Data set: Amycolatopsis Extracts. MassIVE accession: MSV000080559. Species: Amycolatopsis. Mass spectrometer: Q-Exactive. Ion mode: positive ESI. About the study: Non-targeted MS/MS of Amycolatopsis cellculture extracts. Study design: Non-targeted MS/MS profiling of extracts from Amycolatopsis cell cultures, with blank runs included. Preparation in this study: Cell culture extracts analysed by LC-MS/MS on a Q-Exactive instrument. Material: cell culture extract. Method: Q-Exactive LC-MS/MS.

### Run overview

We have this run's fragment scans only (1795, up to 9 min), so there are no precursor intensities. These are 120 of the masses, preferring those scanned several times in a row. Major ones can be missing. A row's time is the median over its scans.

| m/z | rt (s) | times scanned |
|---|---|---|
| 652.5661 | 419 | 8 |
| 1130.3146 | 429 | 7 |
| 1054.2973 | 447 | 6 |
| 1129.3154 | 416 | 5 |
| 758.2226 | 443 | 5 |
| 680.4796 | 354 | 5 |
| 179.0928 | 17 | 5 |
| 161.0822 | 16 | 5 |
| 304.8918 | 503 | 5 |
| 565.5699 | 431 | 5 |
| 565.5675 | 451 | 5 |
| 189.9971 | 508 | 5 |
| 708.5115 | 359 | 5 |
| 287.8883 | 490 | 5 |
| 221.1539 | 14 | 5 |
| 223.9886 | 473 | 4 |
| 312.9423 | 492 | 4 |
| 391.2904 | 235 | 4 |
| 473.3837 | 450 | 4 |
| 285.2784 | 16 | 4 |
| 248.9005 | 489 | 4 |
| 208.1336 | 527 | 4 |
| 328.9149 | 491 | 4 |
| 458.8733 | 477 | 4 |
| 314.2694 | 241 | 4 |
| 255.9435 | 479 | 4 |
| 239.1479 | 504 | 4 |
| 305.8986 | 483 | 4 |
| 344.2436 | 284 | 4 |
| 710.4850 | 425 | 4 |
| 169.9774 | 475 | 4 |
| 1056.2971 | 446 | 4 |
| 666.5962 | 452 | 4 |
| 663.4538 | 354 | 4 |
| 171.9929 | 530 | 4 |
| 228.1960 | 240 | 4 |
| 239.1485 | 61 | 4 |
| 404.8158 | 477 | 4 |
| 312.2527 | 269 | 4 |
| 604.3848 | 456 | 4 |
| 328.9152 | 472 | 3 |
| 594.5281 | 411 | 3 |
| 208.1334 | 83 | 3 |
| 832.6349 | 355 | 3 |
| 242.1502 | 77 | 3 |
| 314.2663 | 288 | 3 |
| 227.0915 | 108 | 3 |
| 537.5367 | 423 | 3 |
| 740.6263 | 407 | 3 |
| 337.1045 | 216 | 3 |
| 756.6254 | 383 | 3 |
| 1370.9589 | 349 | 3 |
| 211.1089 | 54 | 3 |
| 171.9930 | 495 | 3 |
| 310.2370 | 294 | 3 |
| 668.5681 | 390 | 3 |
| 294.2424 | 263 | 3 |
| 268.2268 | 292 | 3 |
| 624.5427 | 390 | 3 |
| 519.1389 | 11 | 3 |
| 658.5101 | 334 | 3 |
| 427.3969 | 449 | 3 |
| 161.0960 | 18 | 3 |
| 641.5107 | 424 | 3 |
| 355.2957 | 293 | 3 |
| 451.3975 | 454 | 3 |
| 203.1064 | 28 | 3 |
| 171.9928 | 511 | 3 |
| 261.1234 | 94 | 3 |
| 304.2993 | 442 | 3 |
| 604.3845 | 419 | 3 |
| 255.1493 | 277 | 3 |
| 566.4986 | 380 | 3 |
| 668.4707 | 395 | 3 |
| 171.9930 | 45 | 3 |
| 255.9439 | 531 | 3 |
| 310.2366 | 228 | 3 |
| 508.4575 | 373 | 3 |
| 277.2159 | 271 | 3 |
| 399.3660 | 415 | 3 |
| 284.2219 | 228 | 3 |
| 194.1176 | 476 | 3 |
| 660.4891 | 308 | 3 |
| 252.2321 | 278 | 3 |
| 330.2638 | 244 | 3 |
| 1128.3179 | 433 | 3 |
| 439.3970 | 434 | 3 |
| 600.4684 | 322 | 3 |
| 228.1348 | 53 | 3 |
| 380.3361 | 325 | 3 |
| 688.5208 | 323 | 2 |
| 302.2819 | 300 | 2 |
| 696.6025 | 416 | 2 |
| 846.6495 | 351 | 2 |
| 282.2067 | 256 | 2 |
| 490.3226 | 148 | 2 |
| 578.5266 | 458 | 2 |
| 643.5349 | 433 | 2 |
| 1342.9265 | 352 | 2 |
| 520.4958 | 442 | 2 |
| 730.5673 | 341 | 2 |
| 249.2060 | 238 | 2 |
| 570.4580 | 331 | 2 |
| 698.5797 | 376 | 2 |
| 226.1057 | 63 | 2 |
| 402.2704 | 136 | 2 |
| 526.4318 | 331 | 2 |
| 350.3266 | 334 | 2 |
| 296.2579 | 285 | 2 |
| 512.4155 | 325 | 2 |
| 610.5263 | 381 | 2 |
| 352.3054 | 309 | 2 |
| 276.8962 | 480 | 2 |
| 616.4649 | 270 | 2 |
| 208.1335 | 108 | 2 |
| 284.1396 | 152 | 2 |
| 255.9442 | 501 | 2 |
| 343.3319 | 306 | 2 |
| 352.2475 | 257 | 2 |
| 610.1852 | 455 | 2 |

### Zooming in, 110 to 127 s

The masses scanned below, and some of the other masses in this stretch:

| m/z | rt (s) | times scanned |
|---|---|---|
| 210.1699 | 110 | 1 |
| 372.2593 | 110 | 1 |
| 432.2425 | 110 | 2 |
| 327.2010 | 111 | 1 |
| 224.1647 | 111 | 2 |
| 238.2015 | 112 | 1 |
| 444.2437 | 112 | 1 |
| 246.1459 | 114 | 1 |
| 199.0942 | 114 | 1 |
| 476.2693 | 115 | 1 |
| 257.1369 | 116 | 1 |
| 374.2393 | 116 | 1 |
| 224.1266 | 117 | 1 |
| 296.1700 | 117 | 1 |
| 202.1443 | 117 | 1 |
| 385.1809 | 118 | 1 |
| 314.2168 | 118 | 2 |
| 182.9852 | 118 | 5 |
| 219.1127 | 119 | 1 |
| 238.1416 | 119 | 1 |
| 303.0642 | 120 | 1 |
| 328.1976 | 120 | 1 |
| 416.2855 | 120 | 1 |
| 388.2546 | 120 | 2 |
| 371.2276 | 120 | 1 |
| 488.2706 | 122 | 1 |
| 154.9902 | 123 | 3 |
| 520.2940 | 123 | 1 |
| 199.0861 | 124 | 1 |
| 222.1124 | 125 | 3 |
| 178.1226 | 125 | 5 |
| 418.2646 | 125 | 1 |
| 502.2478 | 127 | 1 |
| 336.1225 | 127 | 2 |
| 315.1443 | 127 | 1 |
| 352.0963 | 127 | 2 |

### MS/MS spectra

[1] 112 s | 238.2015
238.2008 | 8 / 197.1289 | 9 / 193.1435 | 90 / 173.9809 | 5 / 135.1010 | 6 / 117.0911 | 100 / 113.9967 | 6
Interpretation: Tentative composition C11H28NO4+.
Annotated peaks:
  238.2008 = C11H28NO4+ (precursor)
  193.1435 = C9H21O4+ loss of C2H7N
  135.1010 = C6H15O3+
  117.0911 = C6H13O2+
Candidates for C11H24O4 [M+NH4]+, with the chance of each:
  1-[1-(1-ethoxypropan-2-yloxy)propan-2-yloxy]propan-2-ol, CCOCC(C)OCC(C)OCC(C)O 0.13
  3-[3-(3-ethoxypropoxy)propoxy]propan-1-ol, CCOCCCOCCCOCCCO 0.05
  something else 0.82

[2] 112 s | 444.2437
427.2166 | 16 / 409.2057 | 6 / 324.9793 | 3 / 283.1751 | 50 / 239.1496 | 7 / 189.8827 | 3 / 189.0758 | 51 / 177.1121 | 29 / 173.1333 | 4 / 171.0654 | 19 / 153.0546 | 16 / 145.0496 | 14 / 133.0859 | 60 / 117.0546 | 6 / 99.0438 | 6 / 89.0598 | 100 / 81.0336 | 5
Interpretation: [M+NH4]+ of C18H34O11; a weak lead is O=C(O)CCOCCOCCOCCOCCOCCOCCOCCC(=O)O or something close to it. Class: Carboxylic acids and derivatives.
Annotated peaks:
  427.2166 = C18H35O11+ loss of NH3
  409.2057 = C18H33O10+ loss of H2O + NH3
  283.1751 = C12H27O7+
  239.1496 = C10H23O6+
  189.0758 = C8H13O5+
  177.1121 = C8H17O4+
  171.0654 = C8H11O4+
  153.0546 = C8H9O3+
  145.0496 = C6H9O4+
  133.0859 = C6H13O3+
  117.0546 = C5H9O3+
  99.0438 = C5H7O2+
  89.0598 = C4H9O2+
  81.0336 = C5H5O+
Candidates for C18H34O11 [M+NH4]+, with the chance of each:
  O=C(O)CCOCCOCCOCCOCCOCCOCCOCCC(=O)O 0.36
  something else 0.64

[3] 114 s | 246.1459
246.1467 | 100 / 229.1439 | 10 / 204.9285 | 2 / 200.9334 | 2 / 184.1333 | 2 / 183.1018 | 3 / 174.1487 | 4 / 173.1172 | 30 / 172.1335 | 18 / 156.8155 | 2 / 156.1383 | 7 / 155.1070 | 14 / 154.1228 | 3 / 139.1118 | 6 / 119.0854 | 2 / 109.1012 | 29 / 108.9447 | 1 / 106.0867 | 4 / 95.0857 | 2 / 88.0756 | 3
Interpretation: Likely formula C13H21NO2 ([M+Na]+, ion C13H21NNaO2+). Class: Benzene and substituted derivatives. This ion alone may not settle the call.
Annotated peaks:
  246.1467 = C13H21NNaO2+ (precursor)
  229.1439 = C13H20NNaO+•
  184.1333 = C10H18NO2+ loss of C3H3Na
  174.1487 = C9H20NO2+ loss of C4HNa
  172.1335 = C9H18NO2+ loss of C4H3Na
  156.1383 = C9H18NO+ loss of C4H3NaO
  155.1070 = C9H15O2+ loss of C4H6NNa
  154.1228 = C9H16NO+ loss of C4H5NaO
  139.1118 = C9H15O+
  119.0854 = C9H11+
  109.1012 = C8H13+
  106.0867 = C4H12NO2+
  95.0857 = C7H11+
  88.0756 = C4H10NO+

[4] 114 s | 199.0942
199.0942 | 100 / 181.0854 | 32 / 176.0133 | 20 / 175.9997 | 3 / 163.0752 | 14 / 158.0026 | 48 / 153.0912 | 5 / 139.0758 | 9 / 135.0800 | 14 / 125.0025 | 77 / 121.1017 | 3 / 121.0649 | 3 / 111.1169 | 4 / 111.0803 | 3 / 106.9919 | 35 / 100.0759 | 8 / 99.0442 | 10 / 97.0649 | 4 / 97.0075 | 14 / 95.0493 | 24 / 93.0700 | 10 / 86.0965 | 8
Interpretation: No formula scored well. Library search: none.

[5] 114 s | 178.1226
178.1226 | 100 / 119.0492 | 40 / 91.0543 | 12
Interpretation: The ion is C11H16NO+.
Annotated peaks:
  178.1226 = C11H16NO+ (precursor)
  119.0492 = C8H7O+ loss of C3H9N
  91.0543 = C7H7+ loss of C4H9NO
Candidates for C11H16NO [M]+, with the chance of each:
  trimethyl(phenacyl)azanium, C[N+](C)(C)CC(=O)c1ccccc1 0.19
  [(E)-2-(4-hydroxyphenyl)ethenyl]-trimethylazanium, C[N+](C)(C)C=Cc1ccc(O)cc1 0.06
  trimethyl-(4-methylbenzoyl)azanium, Cc1ccc(C(=O)[N+](C)(C)C)cc1 0.06
  (2-formylphenyl)methyl-trimethylazanium, C[N+](C)(C)Cc1ccccc1C=O 0.04
  something else 0.65

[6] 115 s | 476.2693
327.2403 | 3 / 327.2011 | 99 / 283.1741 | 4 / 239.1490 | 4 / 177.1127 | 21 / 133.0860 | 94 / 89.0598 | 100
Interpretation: Likely formula C19H38O12 ([M+NH4]+, ion C19H42NO12+).
Annotated peaks:
  327.2011 = C14H31O8+
  239.1490 = C10H23O6+
  177.1127 = C8H17O4+
  133.0860 = C6H13O3+
  89.0598 = C4H9O2+
Candidates for C19H38O12 [M+NH4]+, with the chance of each:
  OCCOCCOCCOCCOCCOCCOCCOC1OCC(O)C(O)C1O (in silico) 0.14
  OCCOCCOCCOCCOCCOCCOCCOC1OC(CO)C(O)C1O (in silico) 0.03
  something else 0.83

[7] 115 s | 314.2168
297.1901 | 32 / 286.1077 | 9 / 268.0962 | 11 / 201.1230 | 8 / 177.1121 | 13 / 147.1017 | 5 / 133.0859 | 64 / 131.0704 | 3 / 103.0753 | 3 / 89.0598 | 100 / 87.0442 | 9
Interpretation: Likely formula C13H28O7 ([M+NH4]+, ion C13H32NO7+). Class: Organooxygen compounds.
Annotated peaks:
  297.1901 = C13H29O7+ loss of NH3
  147.1017 = C7H15O3+
  133.0859 = C6H13O3+
  89.0598 = C4H9O2+
  87.0442 = C4H7O2+

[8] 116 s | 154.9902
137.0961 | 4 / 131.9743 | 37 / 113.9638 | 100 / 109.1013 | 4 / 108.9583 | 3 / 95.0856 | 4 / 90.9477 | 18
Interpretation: Likely iron adduct ion: FeC4H7N2O+.

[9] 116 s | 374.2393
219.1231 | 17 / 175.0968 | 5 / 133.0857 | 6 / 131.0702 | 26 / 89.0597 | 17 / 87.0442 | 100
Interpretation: Tentative composition C15H36NO9+.
Annotated peaks:
  175.0968 = C8H15O4+
  133.0857 = C6H13O3+
  131.0702 = C6H11O3+
  89.0597 = C4H9O2+
  87.0442 = C4H7O2+
Candidates for C15H32O9 [M+NH4]+, with the chance of each:
  COC(O)COCCOCCOCCOCCOCCOCCO 0.41
  something else 0.59

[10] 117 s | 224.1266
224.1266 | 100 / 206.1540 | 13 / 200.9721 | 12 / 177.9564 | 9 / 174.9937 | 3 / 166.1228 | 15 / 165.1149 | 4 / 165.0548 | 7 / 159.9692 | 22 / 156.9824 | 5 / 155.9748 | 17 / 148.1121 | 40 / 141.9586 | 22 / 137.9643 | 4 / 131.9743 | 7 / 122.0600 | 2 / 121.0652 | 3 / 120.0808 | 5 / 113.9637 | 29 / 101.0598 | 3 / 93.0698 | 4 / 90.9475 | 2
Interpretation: The ion is C10H19NNaO3+. This ion alone may not settle the call.

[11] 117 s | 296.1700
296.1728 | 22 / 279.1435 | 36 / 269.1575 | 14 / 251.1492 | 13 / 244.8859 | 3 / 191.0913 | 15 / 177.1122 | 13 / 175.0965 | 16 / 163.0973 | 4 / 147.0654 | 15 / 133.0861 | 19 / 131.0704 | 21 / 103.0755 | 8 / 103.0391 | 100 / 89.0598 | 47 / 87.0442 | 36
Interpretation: [M+NH4]+ of C12H22O7; best candidate, uncertain: 1,4,7,10,13,16-hexaoxacyclooctadecan-2-one, O=C1COCCOCCOCCOCCOCCO1.
Annotated peaks:
  296.1728 = C12H26NO7+ (precursor)
  279.1435 = C12H23O7+ loss of NH3
  251.1492 = C11H23O6+ loss of CH3NO
  191.0913 = C8H15O5+
  177.1122 = C8H17O4+
  175.0965 = C8H15O4+
  147.0654 = C6H11O4+
  133.0861 = C6H13O3+
  131.0704 = C6H11O3+
  103.0755 = C5H11O2+
  103.0391 = C4H7O3+
  89.0598 = C4H9O2+
  87.0442 = C4H7O2+
Candidates for C12H22O7 [M+NH4]+, with the chance of each:
  1,4,7,10,13,16-hexaoxacyclooctadecan-2-one, O=C1COCCOCCOCCOCCOCCO1 0.66
  something else 0.34

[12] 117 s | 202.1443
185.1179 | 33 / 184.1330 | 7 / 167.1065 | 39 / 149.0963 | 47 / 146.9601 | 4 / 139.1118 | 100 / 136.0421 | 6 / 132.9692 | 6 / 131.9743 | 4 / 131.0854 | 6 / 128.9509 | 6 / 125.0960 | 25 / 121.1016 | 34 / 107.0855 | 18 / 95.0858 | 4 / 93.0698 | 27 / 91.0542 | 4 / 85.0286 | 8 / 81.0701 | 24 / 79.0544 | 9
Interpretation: The ion is C10H20NO3+.
Annotated peaks:
  185.1179 = C10H17O3+ loss of NH3
  184.1330 = C10H18NO2+ loss of H2O
  167.1065 = C10H15O2+ loss of H2O + NH3
  149.0963 = C10H13O+ loss of 2 H2O + NH3
  139.1118 = C9H15O+ loss of CH5NO2
  131.0854 = C10H11+
  125.0960 = C8H13O+ loss of C2H7NO2
  121.1016 = C9H13+
  107.0855 = C8H11+
  95.0858 = C7H11+
  93.0698 = C7H9+
  91.0542 = C7H7+
  85.0286 = C4H5O2+
  81.0701 = C6H9+
  79.0544 = C6H7+

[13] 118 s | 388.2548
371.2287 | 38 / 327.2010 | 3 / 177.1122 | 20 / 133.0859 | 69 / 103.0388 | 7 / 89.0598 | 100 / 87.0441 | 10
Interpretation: Best structure, with high confidence: Octaethylene glycol, OCCOCCOCCOCCOCCOCCOCCOCCO (C16H34O9, [M+NH4]+).
Annotated peaks:
  371.2287 = C16H35O9+ loss of NH3
  177.1122 = C8H17O4+ from *CCOCCOCCOCCO
  133.0859 = C6H13O3+ from *CCOCCOCCO
  103.0388 = C4H7O3+
  89.0598 = C4H9O2+ from *CCOCCO
  87.0441 = C4H7O2+
Candidates for C16H34O9 [M+NH4]+, with the chance of each:
  Octaethylene glycol, OCCOCCOCCOCCOCCOCCOCCOCCO 0.91
  something else 0.09

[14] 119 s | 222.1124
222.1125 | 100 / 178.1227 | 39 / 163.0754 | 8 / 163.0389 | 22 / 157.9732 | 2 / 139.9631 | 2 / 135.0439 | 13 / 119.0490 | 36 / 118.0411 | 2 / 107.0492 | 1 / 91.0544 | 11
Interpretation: The ion is C12H16NO3+.
Annotated peaks:
  222.1125 = C12H16NO3+ (precursor)
  178.1227 = C11H16NO+ loss of CO2
  163.0754 = C10H11O2+ loss of C2H5NO
  163.0389 = C9H7O3+ loss of C3H9N
  135.0439 = C8H7O2+ loss of C4H9NO
  119.0490 = C8H7O+
  91.0544 = C7H7+

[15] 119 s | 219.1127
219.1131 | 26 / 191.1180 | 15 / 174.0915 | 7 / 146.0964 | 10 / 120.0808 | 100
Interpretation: The ion is C12H15N2O2+.
Annotated peaks:
  219.1131 = C12H15N2O2+ (precursor)
  191.1180 = C11H15N2O+ loss of CO
  174.0915 = C11H12NO+ loss of CH3NO
  146.0964 = C10H12N+ loss of C2H3NO2
  120.0808 = C8H10N+ loss of C4H5NO2
Candidates for C12H14N2O2 [M+H]+, with the chance of each:
  Cyclo(L-Phe-Ala), CC1NC(=O)C(Cc2ccccc2)NC1=O 0.46
  something else 0.54

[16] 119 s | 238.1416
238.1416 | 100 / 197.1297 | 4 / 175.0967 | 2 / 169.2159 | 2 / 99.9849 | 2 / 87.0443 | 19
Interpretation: Likely formula C11H21NO3 ([M+Na]+, ion C11H21NNaO3+). This ion alone may not settle the call.
Annotated peaks:
  238.1416 = C11H21NNaO3+ (precursor)
  87.0443 = C4H7O2+

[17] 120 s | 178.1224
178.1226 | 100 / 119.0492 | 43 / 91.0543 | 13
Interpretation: The ion is C11H16NO+.
Annotated peaks:
  178.1226 = C11H16NO+ (precursor)
  119.0492 = C8H7O+ loss of C3H9N
  91.0543 = C7H7+ loss of C4H9NO
Candidates for C11H16NO [M]+, with the chance of each:
  trimethyl(phenacyl)azanium, C[N+](C)(C)CC(=O)c1ccccc1 0.28
  (2-formylphenyl)methyl-trimethylazanium, C[N+](C)(C)Cc1ccccc1C=O 0.18
  [(E)-2-(4-hydroxyphenyl)ethenyl]-trimethylazanium, C[N+](C)(C)C=Cc1ccc(O)cc1 0.13
  trimethyl-(4-methylbenzoyl)azanium, Cc1ccc(C(=O)[N+](C)(C)C)cc1 0.05
  something else 0.36

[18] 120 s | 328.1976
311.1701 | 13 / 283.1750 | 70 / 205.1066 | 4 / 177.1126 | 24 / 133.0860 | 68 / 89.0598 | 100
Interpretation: [M+NH4]+ of C13H26O8, probably O=COCCOCCOCCOCCOCCOCCO. Class: Carboxylic acids and derivatives.
Annotated peaks:
  311.1701 = C13H27O8+ loss of NH3
  283.1750 = C12H27O7+ loss of CH3NO
  177.1126 = C8H17O4+ from *CCOCCOCCOCCO
  133.0860 = C6H13O3+ from *CCOCCOCCO
  89.0598 = C4H9O2+ from *CCOCCO
Candidates for C13H26O8 [M+NH4]+, with the chance of each:
  O=COCCOCCOCCOCCOCCOCCO 0.73
  something else 0.27

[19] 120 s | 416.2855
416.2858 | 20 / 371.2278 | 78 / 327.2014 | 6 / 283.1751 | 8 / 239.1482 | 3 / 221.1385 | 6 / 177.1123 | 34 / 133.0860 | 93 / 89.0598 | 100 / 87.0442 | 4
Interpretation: Likely formula C18H38O9 ([M+NH4]+, ion C18H42NO9+).
Annotated peaks:
  416.2858 = C18H42NO9+ (precursor)
  371.2278 = C16H35O9+ loss of C2H7N
  327.2014 = C14H31O8+ loss of C4H11NO
  283.1751 = C12H27O7+
  221.1385 = C10H21O5+
  177.1123 = C8H17O4+
  133.0860 = C6H13O3+
  89.0598 = C4H9O2+
  87.0442 = C4H7O2+
Candidates for C18H38O9 [M+NH4]+, with the chance of each:
  3,6,9,12,15,18,21,24-octaoxahexacosan-1-ol, CCOCCOCCOCCOCCOCCOCCOCCOCCO 0.41
  something else 0.59

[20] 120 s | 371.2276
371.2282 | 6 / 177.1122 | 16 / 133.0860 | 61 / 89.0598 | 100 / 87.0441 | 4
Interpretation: Elutes with scan 13, and together they fit one molecule, C16H34O9, as [M+NH4]+ there and [M+H]+ here. The ion is then C16H35O9+.
Annotated peaks:
  371.2282 = C16H35O9+ (precursor)
  177.1122 = C8H17O4+
  133.0860 = C6H13O3+
  89.0598 = C4H9O2+

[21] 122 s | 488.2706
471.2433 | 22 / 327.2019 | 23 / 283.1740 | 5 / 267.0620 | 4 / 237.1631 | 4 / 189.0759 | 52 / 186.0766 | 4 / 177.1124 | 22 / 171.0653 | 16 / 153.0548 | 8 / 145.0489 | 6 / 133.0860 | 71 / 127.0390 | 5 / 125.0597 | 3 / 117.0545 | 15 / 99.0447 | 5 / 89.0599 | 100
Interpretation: Tentative composition C20H42NO12+.
Annotated peaks:
  471.2433 = C20H39O12+ loss of NH3
  327.2019 = C14H31O8+
  237.1631 = C18H21+
  189.0759 = C8H13O5+
  177.1124 = C8H17O4+
  171.0653 = C8H11O4+
  153.0548 = C8H9O3+
  145.0489 = C6H9O4+
  133.0860 = C6H13O3+
  127.0390 = C6H7O3+
  117.0545 = C5H9O3+
  99.0447 = C5H7O2+
  89.0599 = C4H9O2+
Candidates for C20H38O12 [M+NH4]+, with the chance of each:
  O=C(O)CCOCCOCCOCCOCCOCCOCCOCCOCCC(=O)O 0.36
  O=C(CCC(=O)OCCOCCOCCOCCO)OCCOCCOCCOCCO 0.18
  something else 0.46

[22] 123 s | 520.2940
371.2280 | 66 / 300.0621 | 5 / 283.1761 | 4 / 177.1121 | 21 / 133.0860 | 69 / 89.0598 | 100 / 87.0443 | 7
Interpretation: Likely formula C21H42O13 ([M+NH4]+, ion C21H46NO13+).
Annotated peaks:
  371.2280 = C16H35O9+
  283.1761 = C12H27O7+
  177.1121 = C8H17O4+
  133.0860 = C6H13O3+
  89.0598 = C4H9O2+
  87.0443 = C4H7O2+
Candidates for C21H42O13 [M+NH4]+, with the chance of each:
  OCCOCCOCCOCCOCCOCCOCCOCCOC1OCC(O)C(O)C1O (in silico) 0.10
  OCCOCCOCCOCCOCCOCCOCCOCCOC1OC(CO)C(O)C1O (in silico) 0.05
  something else 0.85

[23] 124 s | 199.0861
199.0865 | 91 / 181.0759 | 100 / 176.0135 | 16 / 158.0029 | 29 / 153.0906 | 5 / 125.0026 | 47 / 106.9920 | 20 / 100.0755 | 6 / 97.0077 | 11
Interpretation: Likely formula C12H10N2O ([M+H]+, ion C12H11N2O+).

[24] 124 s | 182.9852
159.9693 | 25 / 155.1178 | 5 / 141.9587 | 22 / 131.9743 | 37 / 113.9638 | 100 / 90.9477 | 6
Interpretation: Likely inorganic or metal-containing ion.

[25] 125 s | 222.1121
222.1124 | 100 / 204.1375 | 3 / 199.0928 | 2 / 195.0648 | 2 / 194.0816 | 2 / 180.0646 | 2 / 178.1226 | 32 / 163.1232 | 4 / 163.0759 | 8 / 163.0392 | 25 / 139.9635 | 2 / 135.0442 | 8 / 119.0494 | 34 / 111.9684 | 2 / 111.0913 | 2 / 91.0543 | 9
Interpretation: The ion is C12H16NO3+.
Annotated peaks:
  222.1124 = C12H16NO3+ (precursor)
  194.0816 = C10H12NO3+ loss of C2H4
  178.1226 = C11H16NO+ loss of CO2
  163.0759 = C10H11O2+ loss of C2H5NO
  163.0392 = C9H7O3+ loss of C3H9N
  135.0442 = C8H7O2+ loss of C4H9NO
  119.0494 = C8H7O+
  91.0543 = C7H7+

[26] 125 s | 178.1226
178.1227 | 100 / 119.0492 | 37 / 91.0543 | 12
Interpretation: The ion is C11H16NO+.
Annotated peaks:
  178.1227 = C11H16NO+ (precursor)
  119.0492 = C8H7O+ loss of C3H9N
  91.0543 = C7H7+ loss of C4H9NO
Candidates for C11H16NO [M]+, with the chance of each:
  trimethyl(phenacyl)azanium, C[N+](C)(C)CC(=O)c1ccccc1 0.15
  (2-formylphenyl)methyl-trimethylazanium, C[N+](C)(C)Cc1ccccc1C=O 0.05
  something else 0.80

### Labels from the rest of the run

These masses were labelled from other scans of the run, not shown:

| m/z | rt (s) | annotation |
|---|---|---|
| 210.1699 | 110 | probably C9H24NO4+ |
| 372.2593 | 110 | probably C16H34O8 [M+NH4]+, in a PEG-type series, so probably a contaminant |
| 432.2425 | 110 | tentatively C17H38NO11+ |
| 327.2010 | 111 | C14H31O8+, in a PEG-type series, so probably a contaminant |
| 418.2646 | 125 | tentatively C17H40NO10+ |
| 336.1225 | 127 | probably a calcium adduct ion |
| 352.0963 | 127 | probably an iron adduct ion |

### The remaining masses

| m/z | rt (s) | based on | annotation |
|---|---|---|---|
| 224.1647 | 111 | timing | probably [M+H]+ of the molecule that gives 246.1459 (C13H21NO2) |
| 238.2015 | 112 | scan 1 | tentatively C11H28NO4+ |
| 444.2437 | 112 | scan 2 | tentatively O=C(O)CCOCCOCCOCCOCCOCCOCCOCCC(=O)O or an isomer, C18H34O11 [M+NH4]+, usually a lab contaminant |
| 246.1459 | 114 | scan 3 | probably C13H21NO2 [M+Na]+ |
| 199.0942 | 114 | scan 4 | unlabelled |
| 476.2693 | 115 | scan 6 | probably C19H38O12 [M+NH4]+ |
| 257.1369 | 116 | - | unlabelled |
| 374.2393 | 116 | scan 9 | tentatively C15H36NO9+ |
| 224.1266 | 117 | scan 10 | probably C10H19NNaO3+ |
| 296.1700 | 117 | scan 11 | tentatively 1,4,7,10,13,16-hexaoxacyclooctadecan-2-one, C12H22O7 [M+NH4]+, usually a lab contaminant |
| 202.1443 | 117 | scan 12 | C10H20NO3+ |
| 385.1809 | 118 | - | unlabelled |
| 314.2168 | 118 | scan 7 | probably C13H28O7 [M+NH4]+, in a PEG-type series, so probably a contaminant |
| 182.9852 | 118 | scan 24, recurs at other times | probably an inorganic or metal-containing ion (perhaps background, or a peak's tail) |
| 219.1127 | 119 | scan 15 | C12H15N2O2+ |
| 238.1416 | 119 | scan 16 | probably C11H21NO3 [M+Na]+ |
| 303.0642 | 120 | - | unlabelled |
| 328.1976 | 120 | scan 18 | likely O=COCCOCCOCCOCCOCCOCCO, C13H26O8 [M+NH4]+, usually a lab contaminant |
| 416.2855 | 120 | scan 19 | probably C18H38O9 [M+NH4]+, in a PEG-type series, so probably a contaminant |
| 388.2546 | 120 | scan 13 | Octaethylene glycol, C16H34O9 [M+NH4]+, usually a lab contaminant |
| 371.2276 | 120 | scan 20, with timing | probably [M+H]+ of the molecule that gives 388.2546 (Octaethylene glycol), usually a lab contaminant |
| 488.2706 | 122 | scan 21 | tentatively C20H42NO12+ |
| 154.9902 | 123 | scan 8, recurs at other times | probably an iron adduct ion (perhaps background, or a peak's tail) |
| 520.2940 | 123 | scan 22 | probably C21H42O13 [M+NH4]+ |
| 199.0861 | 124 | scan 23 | probably C12H10N2O [M+H]+ |
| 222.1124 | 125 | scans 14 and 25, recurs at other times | C12H16NO3+ (perhaps background, or a peak's tail) |
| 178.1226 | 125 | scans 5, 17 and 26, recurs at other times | C11H16NO+ (perhaps background, or a peak's tail) |
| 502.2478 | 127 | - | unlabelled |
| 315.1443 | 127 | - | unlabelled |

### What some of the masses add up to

- At 114 s, 2 masses probably come from one molecule, C13H21NO2: 246.1459 [M+Na]+ and 224.1647 [M+H]+.
- At 120 s, 2 masses probably come from one molecule, Octaethylene glycol (C16H34O9), usually a lab contaminant: 388.2546 [M+NH4]+ and 371.2276 [M+H]+.